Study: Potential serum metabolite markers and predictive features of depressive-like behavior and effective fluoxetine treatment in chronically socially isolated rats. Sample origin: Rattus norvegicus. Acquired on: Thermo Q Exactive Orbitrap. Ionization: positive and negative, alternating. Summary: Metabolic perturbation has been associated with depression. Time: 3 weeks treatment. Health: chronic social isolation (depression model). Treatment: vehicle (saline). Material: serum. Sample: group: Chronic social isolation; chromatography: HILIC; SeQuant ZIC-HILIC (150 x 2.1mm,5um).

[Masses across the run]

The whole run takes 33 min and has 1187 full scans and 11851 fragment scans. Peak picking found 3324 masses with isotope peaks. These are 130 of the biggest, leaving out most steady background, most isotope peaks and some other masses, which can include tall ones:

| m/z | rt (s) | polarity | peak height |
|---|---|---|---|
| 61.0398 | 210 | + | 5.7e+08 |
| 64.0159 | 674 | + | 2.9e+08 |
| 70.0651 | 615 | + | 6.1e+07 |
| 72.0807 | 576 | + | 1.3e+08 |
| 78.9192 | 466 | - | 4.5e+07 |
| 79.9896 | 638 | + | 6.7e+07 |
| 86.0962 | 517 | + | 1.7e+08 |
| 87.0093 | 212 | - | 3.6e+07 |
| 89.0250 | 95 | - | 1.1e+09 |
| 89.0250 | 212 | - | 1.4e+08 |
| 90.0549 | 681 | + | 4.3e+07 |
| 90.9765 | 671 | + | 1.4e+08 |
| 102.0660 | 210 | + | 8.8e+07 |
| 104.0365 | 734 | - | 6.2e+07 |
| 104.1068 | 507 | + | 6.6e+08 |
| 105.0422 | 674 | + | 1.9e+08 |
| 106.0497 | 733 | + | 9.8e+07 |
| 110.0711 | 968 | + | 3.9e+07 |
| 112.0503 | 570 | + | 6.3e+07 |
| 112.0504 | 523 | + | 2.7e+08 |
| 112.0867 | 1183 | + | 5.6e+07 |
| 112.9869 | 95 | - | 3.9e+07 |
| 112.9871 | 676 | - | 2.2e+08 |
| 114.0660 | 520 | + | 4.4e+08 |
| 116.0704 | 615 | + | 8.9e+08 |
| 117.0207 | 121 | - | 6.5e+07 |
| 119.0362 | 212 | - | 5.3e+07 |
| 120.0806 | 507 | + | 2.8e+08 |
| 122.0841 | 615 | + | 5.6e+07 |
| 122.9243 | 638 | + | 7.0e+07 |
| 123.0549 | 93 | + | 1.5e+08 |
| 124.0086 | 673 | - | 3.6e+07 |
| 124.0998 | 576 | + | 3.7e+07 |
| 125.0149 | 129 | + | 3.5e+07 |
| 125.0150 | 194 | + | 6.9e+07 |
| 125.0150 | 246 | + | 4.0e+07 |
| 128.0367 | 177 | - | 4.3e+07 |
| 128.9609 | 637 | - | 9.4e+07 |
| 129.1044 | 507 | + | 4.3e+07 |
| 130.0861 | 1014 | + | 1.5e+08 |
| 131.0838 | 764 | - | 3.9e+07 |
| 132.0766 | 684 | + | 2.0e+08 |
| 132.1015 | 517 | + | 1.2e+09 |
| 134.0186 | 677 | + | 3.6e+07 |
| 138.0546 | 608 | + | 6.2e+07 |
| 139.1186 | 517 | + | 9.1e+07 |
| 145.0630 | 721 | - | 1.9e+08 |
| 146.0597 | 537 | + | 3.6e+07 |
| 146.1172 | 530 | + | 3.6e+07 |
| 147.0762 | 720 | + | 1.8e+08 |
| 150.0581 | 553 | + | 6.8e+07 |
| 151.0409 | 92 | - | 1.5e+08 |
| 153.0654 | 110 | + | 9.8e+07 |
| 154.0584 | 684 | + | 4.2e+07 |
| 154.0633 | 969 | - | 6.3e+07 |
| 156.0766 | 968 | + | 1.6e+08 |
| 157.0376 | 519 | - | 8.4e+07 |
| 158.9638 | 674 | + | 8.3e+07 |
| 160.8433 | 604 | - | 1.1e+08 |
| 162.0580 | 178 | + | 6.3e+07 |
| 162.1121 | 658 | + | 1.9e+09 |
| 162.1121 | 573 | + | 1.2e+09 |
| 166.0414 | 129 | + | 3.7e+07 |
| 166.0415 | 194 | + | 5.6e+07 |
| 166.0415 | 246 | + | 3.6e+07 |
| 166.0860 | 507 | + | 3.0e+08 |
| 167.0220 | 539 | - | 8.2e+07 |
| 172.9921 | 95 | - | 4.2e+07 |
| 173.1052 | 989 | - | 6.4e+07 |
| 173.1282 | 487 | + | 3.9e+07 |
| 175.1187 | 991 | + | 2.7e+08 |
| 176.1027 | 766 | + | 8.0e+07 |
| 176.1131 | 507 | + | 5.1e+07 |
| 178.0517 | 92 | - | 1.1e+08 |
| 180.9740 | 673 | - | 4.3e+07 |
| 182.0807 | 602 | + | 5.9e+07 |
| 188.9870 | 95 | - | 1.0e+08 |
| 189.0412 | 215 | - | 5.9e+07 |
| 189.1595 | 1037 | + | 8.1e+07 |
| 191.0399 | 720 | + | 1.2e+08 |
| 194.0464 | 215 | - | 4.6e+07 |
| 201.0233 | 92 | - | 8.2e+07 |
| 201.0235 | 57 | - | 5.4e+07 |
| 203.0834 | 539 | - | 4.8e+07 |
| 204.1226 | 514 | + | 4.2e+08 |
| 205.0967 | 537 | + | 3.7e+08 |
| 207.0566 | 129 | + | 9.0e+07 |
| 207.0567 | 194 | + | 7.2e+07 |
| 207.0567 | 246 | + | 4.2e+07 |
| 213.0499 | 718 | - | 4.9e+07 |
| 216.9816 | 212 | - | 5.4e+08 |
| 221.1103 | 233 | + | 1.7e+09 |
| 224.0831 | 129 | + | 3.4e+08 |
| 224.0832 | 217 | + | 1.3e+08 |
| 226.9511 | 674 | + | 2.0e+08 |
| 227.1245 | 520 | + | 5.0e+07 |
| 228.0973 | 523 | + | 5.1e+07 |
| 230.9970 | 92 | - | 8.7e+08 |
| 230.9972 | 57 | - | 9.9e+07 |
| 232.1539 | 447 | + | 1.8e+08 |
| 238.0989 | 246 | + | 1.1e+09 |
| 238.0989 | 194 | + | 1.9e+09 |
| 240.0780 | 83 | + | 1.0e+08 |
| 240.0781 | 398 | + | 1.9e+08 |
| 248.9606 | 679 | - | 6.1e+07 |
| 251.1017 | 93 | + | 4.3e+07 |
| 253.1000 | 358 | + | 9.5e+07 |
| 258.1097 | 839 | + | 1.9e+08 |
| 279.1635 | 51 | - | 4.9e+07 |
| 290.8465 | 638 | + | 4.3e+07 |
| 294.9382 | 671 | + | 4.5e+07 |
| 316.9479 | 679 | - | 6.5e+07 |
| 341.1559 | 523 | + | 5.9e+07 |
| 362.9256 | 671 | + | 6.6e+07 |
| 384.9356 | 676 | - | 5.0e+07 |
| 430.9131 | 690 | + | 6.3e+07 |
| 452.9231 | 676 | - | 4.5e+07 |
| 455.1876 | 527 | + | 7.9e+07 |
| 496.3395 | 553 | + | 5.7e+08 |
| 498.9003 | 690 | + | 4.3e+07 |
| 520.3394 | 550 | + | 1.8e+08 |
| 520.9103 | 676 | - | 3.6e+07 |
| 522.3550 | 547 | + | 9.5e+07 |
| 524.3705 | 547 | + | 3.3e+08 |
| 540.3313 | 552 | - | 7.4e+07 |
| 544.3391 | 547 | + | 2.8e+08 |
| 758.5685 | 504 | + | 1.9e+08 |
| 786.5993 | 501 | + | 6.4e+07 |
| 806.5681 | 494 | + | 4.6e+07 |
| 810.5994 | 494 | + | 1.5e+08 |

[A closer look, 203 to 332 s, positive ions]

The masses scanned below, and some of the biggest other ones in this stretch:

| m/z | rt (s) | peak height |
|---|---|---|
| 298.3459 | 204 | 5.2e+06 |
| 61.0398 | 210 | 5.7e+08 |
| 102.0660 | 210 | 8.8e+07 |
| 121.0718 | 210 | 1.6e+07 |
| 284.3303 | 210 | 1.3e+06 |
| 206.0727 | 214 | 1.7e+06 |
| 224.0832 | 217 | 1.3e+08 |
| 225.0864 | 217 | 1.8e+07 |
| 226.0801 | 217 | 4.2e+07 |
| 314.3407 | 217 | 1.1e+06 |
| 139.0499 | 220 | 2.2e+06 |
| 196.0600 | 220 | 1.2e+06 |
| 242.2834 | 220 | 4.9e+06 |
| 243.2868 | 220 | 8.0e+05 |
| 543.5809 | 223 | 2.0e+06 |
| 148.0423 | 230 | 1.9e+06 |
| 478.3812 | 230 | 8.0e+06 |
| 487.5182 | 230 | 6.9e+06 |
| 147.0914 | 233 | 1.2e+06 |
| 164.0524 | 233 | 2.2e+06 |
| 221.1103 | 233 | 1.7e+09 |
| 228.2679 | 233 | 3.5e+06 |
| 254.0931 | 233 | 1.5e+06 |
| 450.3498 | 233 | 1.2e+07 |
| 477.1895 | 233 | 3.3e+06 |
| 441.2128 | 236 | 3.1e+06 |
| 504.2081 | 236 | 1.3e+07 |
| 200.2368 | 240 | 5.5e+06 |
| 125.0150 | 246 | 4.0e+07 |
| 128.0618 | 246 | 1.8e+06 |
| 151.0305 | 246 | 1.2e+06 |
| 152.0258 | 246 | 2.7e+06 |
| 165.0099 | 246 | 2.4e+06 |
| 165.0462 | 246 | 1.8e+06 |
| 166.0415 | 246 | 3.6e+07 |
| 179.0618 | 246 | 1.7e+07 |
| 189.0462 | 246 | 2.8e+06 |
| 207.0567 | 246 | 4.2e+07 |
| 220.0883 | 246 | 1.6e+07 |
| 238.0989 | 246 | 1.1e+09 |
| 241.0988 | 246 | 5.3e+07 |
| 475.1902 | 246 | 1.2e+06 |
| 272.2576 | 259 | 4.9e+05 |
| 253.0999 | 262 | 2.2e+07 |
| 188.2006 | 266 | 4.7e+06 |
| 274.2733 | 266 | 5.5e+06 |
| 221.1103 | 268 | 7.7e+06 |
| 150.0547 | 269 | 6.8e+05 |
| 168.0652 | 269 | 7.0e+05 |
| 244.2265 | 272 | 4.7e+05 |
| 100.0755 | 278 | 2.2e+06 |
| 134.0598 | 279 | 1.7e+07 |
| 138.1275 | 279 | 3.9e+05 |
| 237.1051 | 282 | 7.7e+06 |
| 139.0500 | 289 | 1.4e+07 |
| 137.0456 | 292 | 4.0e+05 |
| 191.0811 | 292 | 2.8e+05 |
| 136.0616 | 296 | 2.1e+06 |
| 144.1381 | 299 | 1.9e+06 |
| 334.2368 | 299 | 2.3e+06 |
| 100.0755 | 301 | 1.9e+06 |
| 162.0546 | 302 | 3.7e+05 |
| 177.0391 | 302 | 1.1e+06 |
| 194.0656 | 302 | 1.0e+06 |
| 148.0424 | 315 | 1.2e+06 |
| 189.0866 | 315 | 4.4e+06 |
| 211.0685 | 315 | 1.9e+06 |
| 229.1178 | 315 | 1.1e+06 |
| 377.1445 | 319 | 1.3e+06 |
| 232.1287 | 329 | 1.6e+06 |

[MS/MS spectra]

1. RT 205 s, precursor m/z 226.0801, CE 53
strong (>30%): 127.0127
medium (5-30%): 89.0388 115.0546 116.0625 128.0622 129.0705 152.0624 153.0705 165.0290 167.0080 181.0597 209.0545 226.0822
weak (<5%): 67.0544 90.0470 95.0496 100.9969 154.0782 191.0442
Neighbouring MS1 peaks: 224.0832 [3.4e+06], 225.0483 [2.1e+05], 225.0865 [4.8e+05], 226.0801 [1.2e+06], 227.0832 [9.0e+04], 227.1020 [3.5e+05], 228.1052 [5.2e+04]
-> Composition C12H15ClNO+; not identified further. The selected precursor is its M+2 isotope peak.

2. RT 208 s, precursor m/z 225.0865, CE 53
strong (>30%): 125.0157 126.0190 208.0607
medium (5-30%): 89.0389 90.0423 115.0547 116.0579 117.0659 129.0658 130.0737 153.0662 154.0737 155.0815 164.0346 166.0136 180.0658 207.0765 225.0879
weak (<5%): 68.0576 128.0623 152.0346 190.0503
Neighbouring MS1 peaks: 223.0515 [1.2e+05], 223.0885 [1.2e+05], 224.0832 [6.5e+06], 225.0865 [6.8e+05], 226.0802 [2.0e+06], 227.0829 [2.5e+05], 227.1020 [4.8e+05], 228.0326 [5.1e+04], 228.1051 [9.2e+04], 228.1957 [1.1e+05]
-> Composition C12H15ClNO+; not identified further. The selected precursor is its M+1 isotope peak.

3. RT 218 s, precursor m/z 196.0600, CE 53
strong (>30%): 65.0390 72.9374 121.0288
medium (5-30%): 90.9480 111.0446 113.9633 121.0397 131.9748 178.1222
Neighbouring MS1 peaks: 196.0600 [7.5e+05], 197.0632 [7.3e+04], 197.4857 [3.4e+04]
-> Composition C9H10NO4+; not identified further.
Annotated peaks: 65.0390 C5H5+; 111.0446 C6H7O2+; 121.0288 C7H5O2+

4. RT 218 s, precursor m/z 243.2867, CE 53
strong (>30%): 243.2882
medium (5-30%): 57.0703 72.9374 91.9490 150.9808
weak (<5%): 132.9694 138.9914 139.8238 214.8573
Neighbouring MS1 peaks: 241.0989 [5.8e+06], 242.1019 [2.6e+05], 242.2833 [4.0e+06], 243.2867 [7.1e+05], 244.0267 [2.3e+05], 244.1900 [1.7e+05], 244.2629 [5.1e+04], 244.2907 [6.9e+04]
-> Tentative composition C16H36N+. The selected precursor is its M+1 isotope peak.

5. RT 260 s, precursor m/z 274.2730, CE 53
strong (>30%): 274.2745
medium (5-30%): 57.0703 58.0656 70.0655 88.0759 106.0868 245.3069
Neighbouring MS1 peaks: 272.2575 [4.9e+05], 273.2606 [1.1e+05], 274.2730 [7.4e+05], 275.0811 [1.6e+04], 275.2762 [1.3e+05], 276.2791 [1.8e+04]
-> Composition C16H36NO2+; not identified further.
Annotated peaks: 57.0703 C4H9+; 58.0656 C3H8N+; 70.0655 C4H8N+; 88.0759 C4H10NO+; 106.0868 C4H12NO2+; 274.2745 precursor
Possible structures (probability): Lauryldiethanolamine, CCCCCCCCCCCCN(CCO)CCO as [M+H]+ 32%; 2-[2-ethyldecyl(2-hydroxyethyl)amino]ethanol, CCCCCCCCC(CC)CN(CCO)CCO as [M+H]+ 5%; Palmitic acid, CCCCCCCCCCCCCCCC(=O)O as [M+NH4]+ 4%; other 59%

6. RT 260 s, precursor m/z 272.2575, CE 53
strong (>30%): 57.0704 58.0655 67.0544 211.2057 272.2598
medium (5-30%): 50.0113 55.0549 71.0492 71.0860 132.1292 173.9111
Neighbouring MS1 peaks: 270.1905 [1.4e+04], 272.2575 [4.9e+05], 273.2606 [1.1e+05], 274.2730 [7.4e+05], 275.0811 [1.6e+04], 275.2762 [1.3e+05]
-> Tentative composition C16H34NO2+.
Annotated peaks: 55.0549 C4H7+; 57.0704 C4H9+; 58.0655 C3H8N+; 67.0544 C5H7+; 71.0492 C4H7O+; 71.0860 C5H11+; 211.2057 C14H27O+; 272.2598 precursor

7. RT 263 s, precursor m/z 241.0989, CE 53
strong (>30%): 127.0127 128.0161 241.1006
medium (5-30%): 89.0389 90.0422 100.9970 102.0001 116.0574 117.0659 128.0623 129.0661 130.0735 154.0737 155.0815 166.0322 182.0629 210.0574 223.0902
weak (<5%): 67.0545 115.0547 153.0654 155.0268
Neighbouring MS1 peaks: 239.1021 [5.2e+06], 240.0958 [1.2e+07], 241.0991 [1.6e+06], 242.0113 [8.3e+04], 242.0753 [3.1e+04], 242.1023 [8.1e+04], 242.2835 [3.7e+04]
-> Likely iron adduct ion: FeC10H21N2O+. This scan alone may not settle the call.

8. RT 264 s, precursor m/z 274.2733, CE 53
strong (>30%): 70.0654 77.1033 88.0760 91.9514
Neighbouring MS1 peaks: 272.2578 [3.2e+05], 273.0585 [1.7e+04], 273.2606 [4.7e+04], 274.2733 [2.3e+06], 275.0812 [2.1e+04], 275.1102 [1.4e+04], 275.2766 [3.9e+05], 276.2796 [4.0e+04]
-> Tentatively Lauryldiethanolamine, CCCCCCCCCCCCN(CCO)CCO or a related isomer (C16H35NO2, [M+H]+).
Annotated peaks: 70.0654 C4H8N+; 88.0760 C4H10NO+
Possible structures (probability): Lauryldiethanolamine, CCCCCCCCCCCCN(CCO)CCO as [M+H]+ 41%; Palmitic acid, CCCCCCCCCCCCCCCC(=O)O as [M+NH4]+ 18%; other 41%

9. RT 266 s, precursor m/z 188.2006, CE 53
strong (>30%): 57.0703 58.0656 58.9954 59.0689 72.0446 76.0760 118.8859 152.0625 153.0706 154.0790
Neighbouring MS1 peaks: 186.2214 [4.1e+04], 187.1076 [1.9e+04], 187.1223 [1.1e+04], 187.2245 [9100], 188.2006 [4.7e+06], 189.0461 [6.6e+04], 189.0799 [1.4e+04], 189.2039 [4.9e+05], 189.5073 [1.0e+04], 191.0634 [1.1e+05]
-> C11H26NO+; most likely C11H25NO as [M+H]+. No structure assigned. Much of the strong signal is not assigned to this ion.

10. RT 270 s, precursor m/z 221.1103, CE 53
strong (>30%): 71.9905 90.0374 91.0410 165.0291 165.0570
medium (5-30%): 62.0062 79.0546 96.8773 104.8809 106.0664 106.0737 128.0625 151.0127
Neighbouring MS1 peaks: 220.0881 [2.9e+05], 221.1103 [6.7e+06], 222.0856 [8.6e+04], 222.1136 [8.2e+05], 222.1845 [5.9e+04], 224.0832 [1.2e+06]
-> Likely Xylazine, Cc1cccc(C)c1NC1=NCCCS1 (C12H16N2S, [M+H]+). Class: Benzene and substituted derivatives. This scan alone may not settle the call.
Annotated peaks: 62.0062 CH4NS+; 71.9905 C2H2NS+; 79.0546 C6H7+; 90.0374 C3H8NS+; 106.0664 C7H8N+; 128.0625 C10H8+•
Possible structures for C12H16N2S [M+H]+ (probability): Xylazine, Cc1cccc(C)c1NC1=NCCCS1 87%; other 13%

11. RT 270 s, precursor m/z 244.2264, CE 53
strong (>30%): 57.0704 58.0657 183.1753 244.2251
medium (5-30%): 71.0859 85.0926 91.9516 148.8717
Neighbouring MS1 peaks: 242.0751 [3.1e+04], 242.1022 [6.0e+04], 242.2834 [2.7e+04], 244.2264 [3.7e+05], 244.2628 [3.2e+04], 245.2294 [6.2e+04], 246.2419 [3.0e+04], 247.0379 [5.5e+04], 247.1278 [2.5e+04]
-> Composition C14H30NO2+; not identified further.
Annotated peaks: 57.0704 C4H9+; 58.0657 C3H8N+; 71.0859 C5H11+; 183.1753 C12H23O+; 244.2251 precursor

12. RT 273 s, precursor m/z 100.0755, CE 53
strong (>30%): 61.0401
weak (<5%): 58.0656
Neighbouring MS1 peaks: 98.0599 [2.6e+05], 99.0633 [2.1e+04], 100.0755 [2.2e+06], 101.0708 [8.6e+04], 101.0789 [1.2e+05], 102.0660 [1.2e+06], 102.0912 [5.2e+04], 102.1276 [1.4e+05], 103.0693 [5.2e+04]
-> Tentative composition C5H10NO+. Much of the strong signal is not assigned to this ion.

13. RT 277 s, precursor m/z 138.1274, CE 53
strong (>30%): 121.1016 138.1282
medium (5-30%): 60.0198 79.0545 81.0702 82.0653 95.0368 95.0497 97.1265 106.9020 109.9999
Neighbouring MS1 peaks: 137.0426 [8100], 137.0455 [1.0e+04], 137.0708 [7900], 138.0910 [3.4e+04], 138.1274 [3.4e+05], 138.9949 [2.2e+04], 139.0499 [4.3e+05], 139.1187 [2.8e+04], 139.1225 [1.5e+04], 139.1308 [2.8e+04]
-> Composition C9H16N+; not identified further.
Annotated peaks: 79.0545 C6H7+; 81.0702 C6H9+; 82.0653 C5H8N+; 121.1016 C9H13+; 138.1282 precursor
Possible structures (probability): tricyclo[3.3.1.03,7]nonan-3-amine, NC12CC3CC(CC1C3)C2 as [M+H]+ 9%; 5-methylcycloocta-2,6-dien-1-amine, CC1C=CCC(N)C=CC1 as [M+H]+ 7%; NC1CC2CCCC2(CO)C1 as [M+H-H2O]+ 4%; other 80%

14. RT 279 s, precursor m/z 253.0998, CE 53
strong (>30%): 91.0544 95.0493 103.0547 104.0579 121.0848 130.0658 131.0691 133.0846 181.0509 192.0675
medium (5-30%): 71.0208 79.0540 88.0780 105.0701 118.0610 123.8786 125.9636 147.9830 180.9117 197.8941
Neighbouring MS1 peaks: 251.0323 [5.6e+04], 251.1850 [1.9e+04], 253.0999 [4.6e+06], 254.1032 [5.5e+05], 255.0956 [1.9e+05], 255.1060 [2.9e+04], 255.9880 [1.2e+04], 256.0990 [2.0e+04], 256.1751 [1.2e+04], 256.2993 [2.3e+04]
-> Composition C12H17N2O2S+; not identified further. This scan alone may not settle the call. Much of the strong signal is not assigned to this ion.

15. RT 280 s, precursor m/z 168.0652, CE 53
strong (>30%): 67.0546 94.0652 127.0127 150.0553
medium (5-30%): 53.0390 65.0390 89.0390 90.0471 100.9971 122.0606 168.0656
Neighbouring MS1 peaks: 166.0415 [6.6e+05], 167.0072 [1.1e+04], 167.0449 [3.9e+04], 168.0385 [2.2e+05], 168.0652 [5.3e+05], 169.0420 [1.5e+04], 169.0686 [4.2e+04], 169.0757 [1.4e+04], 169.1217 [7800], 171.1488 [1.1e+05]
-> Likely Pyridoxal, Cc1ncc(CO)c(C=O)c1O (C8H9NO3, [M+H]+).
Annotated peaks: 53.0390 C4H5+; 65.0390 C5H5+; 67.0546 C5H7+; 89.0390 C7H5+; 90.0471 C7H6+•; 94.0652 C6H8N+; 122.0606 C7H8NO+; 150.0553 C8H8NO2+; 168.0656 precursor
Possible structures for C8H9NO3 [M+H]+ (probability): Pyridoxal, Cc1ncc(CO)c(C=O)c1O 75%; other 25%

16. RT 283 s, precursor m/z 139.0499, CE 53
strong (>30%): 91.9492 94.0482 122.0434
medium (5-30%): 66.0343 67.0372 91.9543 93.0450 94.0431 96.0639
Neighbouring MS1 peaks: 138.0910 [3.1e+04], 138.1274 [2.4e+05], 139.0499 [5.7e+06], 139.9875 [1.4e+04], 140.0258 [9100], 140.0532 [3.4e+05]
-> C6H7N2O2+; most likely C6H6N2O2 as [M+H]+. No structure assigned. Much of the strong signal is not assigned to this ion.

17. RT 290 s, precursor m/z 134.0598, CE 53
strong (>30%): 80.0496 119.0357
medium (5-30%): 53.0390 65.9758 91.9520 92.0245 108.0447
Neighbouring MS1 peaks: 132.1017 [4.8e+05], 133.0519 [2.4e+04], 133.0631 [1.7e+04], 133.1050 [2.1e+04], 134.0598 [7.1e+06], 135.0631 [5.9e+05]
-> Tentative composition C8H8NO+.
Annotated peaks: 53.0390 C4H5+; 80.0496 C5H6N+; 108.0447 C6H6NO+
Possible structures for C8H9NO2 [M+H-H2O]+ (probability): Acetaminophen, CC(=O)Nc1ccc(O)cc1 12%; other 88%

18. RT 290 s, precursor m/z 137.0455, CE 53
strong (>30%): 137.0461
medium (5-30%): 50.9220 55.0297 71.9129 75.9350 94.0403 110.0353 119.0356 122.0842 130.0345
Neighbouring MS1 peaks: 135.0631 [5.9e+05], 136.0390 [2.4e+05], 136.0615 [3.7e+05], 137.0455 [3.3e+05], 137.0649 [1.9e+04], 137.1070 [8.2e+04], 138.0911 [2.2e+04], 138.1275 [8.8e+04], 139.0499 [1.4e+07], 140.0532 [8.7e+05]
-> C5H5N4O+; most likely C5H4N4O as [M+H]+. No structure assigned.
Annotated peaks: 55.0297 C2H3N2+; 94.0403 C4H4N3+; 110.0353 C4H4N3O+; 119.0356 C5H3N4+; 137.0461 precursor
Possible structures for C5H4N4O [M+H]+ (probability): Hypoxanthine, Oc1ncnc2nc[nH]c12 47%; Allopurinol, Oc1ncnc2n[nH]cc12 11%; 9-hydroxypurine, On1cnc2cncnc21 8%; other 34%

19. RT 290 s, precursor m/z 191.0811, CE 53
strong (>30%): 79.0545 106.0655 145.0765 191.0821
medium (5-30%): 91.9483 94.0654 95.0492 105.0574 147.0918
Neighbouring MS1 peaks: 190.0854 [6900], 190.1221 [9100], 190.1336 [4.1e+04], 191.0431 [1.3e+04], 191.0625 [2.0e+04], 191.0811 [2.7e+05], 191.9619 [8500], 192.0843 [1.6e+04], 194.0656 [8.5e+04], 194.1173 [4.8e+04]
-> C10H11N2O2+; most likely C10H10N2O2 as [M+H]+. No structure assigned.
Annotated peaks: 79.0545 C6H7+; 94.0654 C6H8N+; 95.0492 C6H7O+; 105.0574 C7H7N+•; 106.0655 C7H8N+; 145.0765 C9H9N2+; 147.0918 C9H11N2+; 191.0821 precursor

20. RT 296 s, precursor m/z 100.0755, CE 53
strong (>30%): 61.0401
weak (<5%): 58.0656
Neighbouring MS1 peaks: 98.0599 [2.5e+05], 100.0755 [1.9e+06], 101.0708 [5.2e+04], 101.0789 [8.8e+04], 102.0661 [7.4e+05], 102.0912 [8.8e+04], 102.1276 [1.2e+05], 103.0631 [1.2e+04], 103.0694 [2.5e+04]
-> Tentative composition C5H10NO+. This scan alone may not settle the call. Much of the strong signal is not assigned to this ion.

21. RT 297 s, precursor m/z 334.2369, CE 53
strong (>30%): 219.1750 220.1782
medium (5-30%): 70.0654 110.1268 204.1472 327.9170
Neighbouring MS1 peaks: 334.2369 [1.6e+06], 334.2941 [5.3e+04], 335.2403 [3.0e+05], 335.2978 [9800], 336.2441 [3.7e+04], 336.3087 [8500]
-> Tentative composition C20H32NO3+. This scan alone may not settle the call. Much of the strong signal is not assigned to this ion.

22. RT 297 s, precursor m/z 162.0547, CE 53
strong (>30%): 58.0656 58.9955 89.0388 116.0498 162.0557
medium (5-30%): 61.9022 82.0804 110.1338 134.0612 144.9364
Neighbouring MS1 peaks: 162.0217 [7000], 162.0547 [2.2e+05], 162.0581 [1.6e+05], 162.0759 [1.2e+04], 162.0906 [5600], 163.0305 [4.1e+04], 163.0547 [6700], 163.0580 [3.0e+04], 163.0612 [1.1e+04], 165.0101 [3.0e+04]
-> C9H8NO2+; most likely C9H7NO2 as [M+H]+. No structure assigned.

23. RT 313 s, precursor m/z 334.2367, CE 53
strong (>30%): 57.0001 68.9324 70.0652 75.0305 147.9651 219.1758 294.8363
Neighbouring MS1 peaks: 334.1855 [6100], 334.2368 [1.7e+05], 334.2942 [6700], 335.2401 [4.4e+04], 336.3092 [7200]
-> Tentative composition C20H32NO3+.

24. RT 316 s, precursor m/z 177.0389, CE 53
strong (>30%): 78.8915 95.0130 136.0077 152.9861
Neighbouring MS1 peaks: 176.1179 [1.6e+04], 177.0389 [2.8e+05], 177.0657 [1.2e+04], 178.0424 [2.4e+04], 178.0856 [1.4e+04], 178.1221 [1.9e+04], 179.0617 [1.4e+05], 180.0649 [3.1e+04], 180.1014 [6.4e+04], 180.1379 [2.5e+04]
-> C6H9O6+; most likely C6H8O6 as [M+H]+. No structure assigned. Much of the strong signal is not assigned to this ion.

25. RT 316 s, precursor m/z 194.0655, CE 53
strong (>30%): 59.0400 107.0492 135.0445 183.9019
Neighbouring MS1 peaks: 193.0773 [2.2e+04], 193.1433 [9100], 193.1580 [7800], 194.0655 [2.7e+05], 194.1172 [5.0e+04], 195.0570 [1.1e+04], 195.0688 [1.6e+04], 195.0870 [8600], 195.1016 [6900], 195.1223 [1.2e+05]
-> Composition C6H12NO6+; not identified further. Another ion of the same compound would help confirm this. Much of the strong signal is not assigned to this ion.

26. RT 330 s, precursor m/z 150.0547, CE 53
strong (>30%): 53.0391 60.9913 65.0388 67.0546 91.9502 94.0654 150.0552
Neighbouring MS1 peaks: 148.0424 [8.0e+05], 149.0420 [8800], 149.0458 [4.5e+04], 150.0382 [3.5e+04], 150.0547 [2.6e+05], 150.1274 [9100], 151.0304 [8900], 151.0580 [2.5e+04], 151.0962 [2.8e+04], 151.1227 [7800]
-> This mass peaks at the same time as that of scan 15, and together they fit one molecule, C8H9NO3, as [M+H]+ there and [M+H-H2O]+ here. Tentatively Pyridoxal, Cc1ncc(CO)c(C=O)c1O or a related isomer (C8H9NO3, [M+H-H2O]+).
Annotated peaks: 53.0391 C4H5+; 65.0388 C5H5+; 67.0546 C5H7+; 94.0654 C6H8N+; 150.0552 precursor
Possible structures for C8H9NO3 [M+H-H2O]+ (probability): Pyridoxal, Cc1ncc(CO)c(C=O)c1O 25%; 4,6-dimethyl-2-oxo-1H-pyridine-3-carboxylic acid, Cc1cc(C)c(C(=O)O)c(=O)[nH]1 4%; other 71%

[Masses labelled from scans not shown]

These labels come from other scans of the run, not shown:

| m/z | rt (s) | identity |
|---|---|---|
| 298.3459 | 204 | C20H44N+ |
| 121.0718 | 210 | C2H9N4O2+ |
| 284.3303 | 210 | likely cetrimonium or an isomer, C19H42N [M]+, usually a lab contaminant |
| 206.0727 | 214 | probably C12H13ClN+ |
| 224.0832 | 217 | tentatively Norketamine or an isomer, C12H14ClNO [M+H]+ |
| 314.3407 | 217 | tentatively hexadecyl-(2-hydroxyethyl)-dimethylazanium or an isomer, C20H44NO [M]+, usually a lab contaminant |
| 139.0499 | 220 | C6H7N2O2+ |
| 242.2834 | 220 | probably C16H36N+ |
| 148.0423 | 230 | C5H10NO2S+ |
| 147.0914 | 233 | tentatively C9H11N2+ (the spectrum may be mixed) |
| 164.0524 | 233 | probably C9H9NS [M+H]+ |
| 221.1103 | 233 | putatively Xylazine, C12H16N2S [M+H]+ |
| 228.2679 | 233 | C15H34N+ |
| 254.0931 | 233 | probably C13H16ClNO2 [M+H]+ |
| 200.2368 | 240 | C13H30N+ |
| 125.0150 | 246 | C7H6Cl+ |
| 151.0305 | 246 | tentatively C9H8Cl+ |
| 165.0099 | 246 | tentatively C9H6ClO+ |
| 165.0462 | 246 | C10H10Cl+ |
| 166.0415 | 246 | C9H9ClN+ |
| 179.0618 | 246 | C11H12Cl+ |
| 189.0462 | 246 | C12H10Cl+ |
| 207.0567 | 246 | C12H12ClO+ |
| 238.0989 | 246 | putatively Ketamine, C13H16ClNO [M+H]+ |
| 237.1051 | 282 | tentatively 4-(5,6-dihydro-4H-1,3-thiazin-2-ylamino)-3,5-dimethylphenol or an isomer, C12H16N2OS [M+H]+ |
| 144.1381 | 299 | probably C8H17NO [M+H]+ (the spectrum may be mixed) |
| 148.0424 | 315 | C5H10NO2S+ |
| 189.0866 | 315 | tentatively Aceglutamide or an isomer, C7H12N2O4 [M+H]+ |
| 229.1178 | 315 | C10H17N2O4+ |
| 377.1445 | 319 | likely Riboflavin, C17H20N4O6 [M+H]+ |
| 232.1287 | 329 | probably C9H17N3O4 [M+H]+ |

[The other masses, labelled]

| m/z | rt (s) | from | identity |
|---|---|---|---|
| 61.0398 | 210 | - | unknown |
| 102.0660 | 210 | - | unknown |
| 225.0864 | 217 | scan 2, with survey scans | probably an isotope peak of 224.0832 |
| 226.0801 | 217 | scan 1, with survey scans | probably an isotope peak of 224.0832 |
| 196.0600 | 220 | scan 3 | C9H10NO4+ |
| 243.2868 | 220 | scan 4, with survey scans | probably an isotope peak of 242.2834 |
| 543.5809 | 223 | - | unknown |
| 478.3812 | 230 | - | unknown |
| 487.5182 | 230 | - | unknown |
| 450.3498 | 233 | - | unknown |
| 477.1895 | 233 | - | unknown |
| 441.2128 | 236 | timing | probably [2M+H]+ of the molecule that gives 221.1103 (putatively Xylazine) |
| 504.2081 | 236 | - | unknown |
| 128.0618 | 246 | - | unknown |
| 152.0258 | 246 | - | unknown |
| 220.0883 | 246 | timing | probably [M+H-H2O]+ of the molecule that gives 238.0989 (putatively Ketamine) |
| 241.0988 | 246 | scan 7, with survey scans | probably an isotope peak of 238.0989 |
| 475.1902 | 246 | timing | probably [2M+H]+ of the molecule that gives 238.0989 (putatively Ketamine) |
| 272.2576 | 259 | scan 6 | tentatively C16H34NO2+ |
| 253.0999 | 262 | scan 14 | probably C12H17N2O2S+ (the spectrum may be mixed) |
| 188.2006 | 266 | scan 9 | probably C11H25NO [M+H]+ (the spectrum may be mixed) |
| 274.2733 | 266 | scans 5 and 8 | tentatively Lauryldiethanolamine or an isomer, C16H35NO2 [M+H]+, usually a lab contaminant |
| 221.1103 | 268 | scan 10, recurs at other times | likely Xylazine, C12H16N2S [M+H]+ (perhaps background, or a peak's tail) |
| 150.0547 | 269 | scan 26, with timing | probably [M+H-H2O]+ of the molecule that gives 168.0652 (likely Pyridoxal) |
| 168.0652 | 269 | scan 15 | likely Pyridoxal, C8H9NO3 [M+H]+ |
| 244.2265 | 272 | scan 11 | C14H30NO2+ |
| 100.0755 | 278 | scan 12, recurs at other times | tentatively C5H10NO+ (the spectrum may be mixed) (perhaps background, or a peak's tail) |
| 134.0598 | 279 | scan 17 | tentatively C8H8NO+ |
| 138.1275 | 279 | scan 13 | C9H16N+ |
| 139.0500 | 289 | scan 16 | probably C6H6N2O2 [M+H]+ (the spectrum may be mixed) |
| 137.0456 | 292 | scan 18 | probably C5H4N4O [M+H]+ |
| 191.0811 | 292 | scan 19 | probably C10H10N2O2 [M+H]+ |
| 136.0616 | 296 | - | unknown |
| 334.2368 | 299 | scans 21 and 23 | tentatively C20H32NO3+ (the spectrum may be mixed) |
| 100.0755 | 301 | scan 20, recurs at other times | tentatively C5H10NO+ (the spectrum may be mixed) (perhaps background, or a peak's tail) |
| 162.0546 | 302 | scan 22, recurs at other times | probably C9H7NO2 [M+H]+ (perhaps background, or a peak's tail) |
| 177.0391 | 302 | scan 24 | probably C6H8O6 [M+H]+ (the spectrum may be mixed) |
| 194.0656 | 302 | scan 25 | probably C6H12NO6+ (the spectrum may be mixed) |
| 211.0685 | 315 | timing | probably [M+Na]+ of the molecule that gives 189.0866 (tentatively Aceglutamide or an isomer) |

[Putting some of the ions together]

- At 233 s, 2 masses probably come from one molecule, putatively Xylazine (C12H16N2S): 221.1103 [M+H]+ and 441.2128 [2M+H]+.
- At 246 s, 3 masses probably come from one molecule, putatively Ketamine (C13H16ClNO): 238.0989 [M+H]+, 220.0883 [M+H-H2O]+ and 475.1902 [2M+H]+.
- At 269 s, 2 masses probably come from one molecule, likely Pyridoxal (C8H9NO3): 168.0652 [M+H]+ and 150.0547 [M+H-H2O]+.
- At 315 s, 2 masses probably come from one molecule, tentatively Aceglutamide or an isomer (C7H12N2O4): 189.0866 [M+H]+ and 211.0685 [M+Na]+.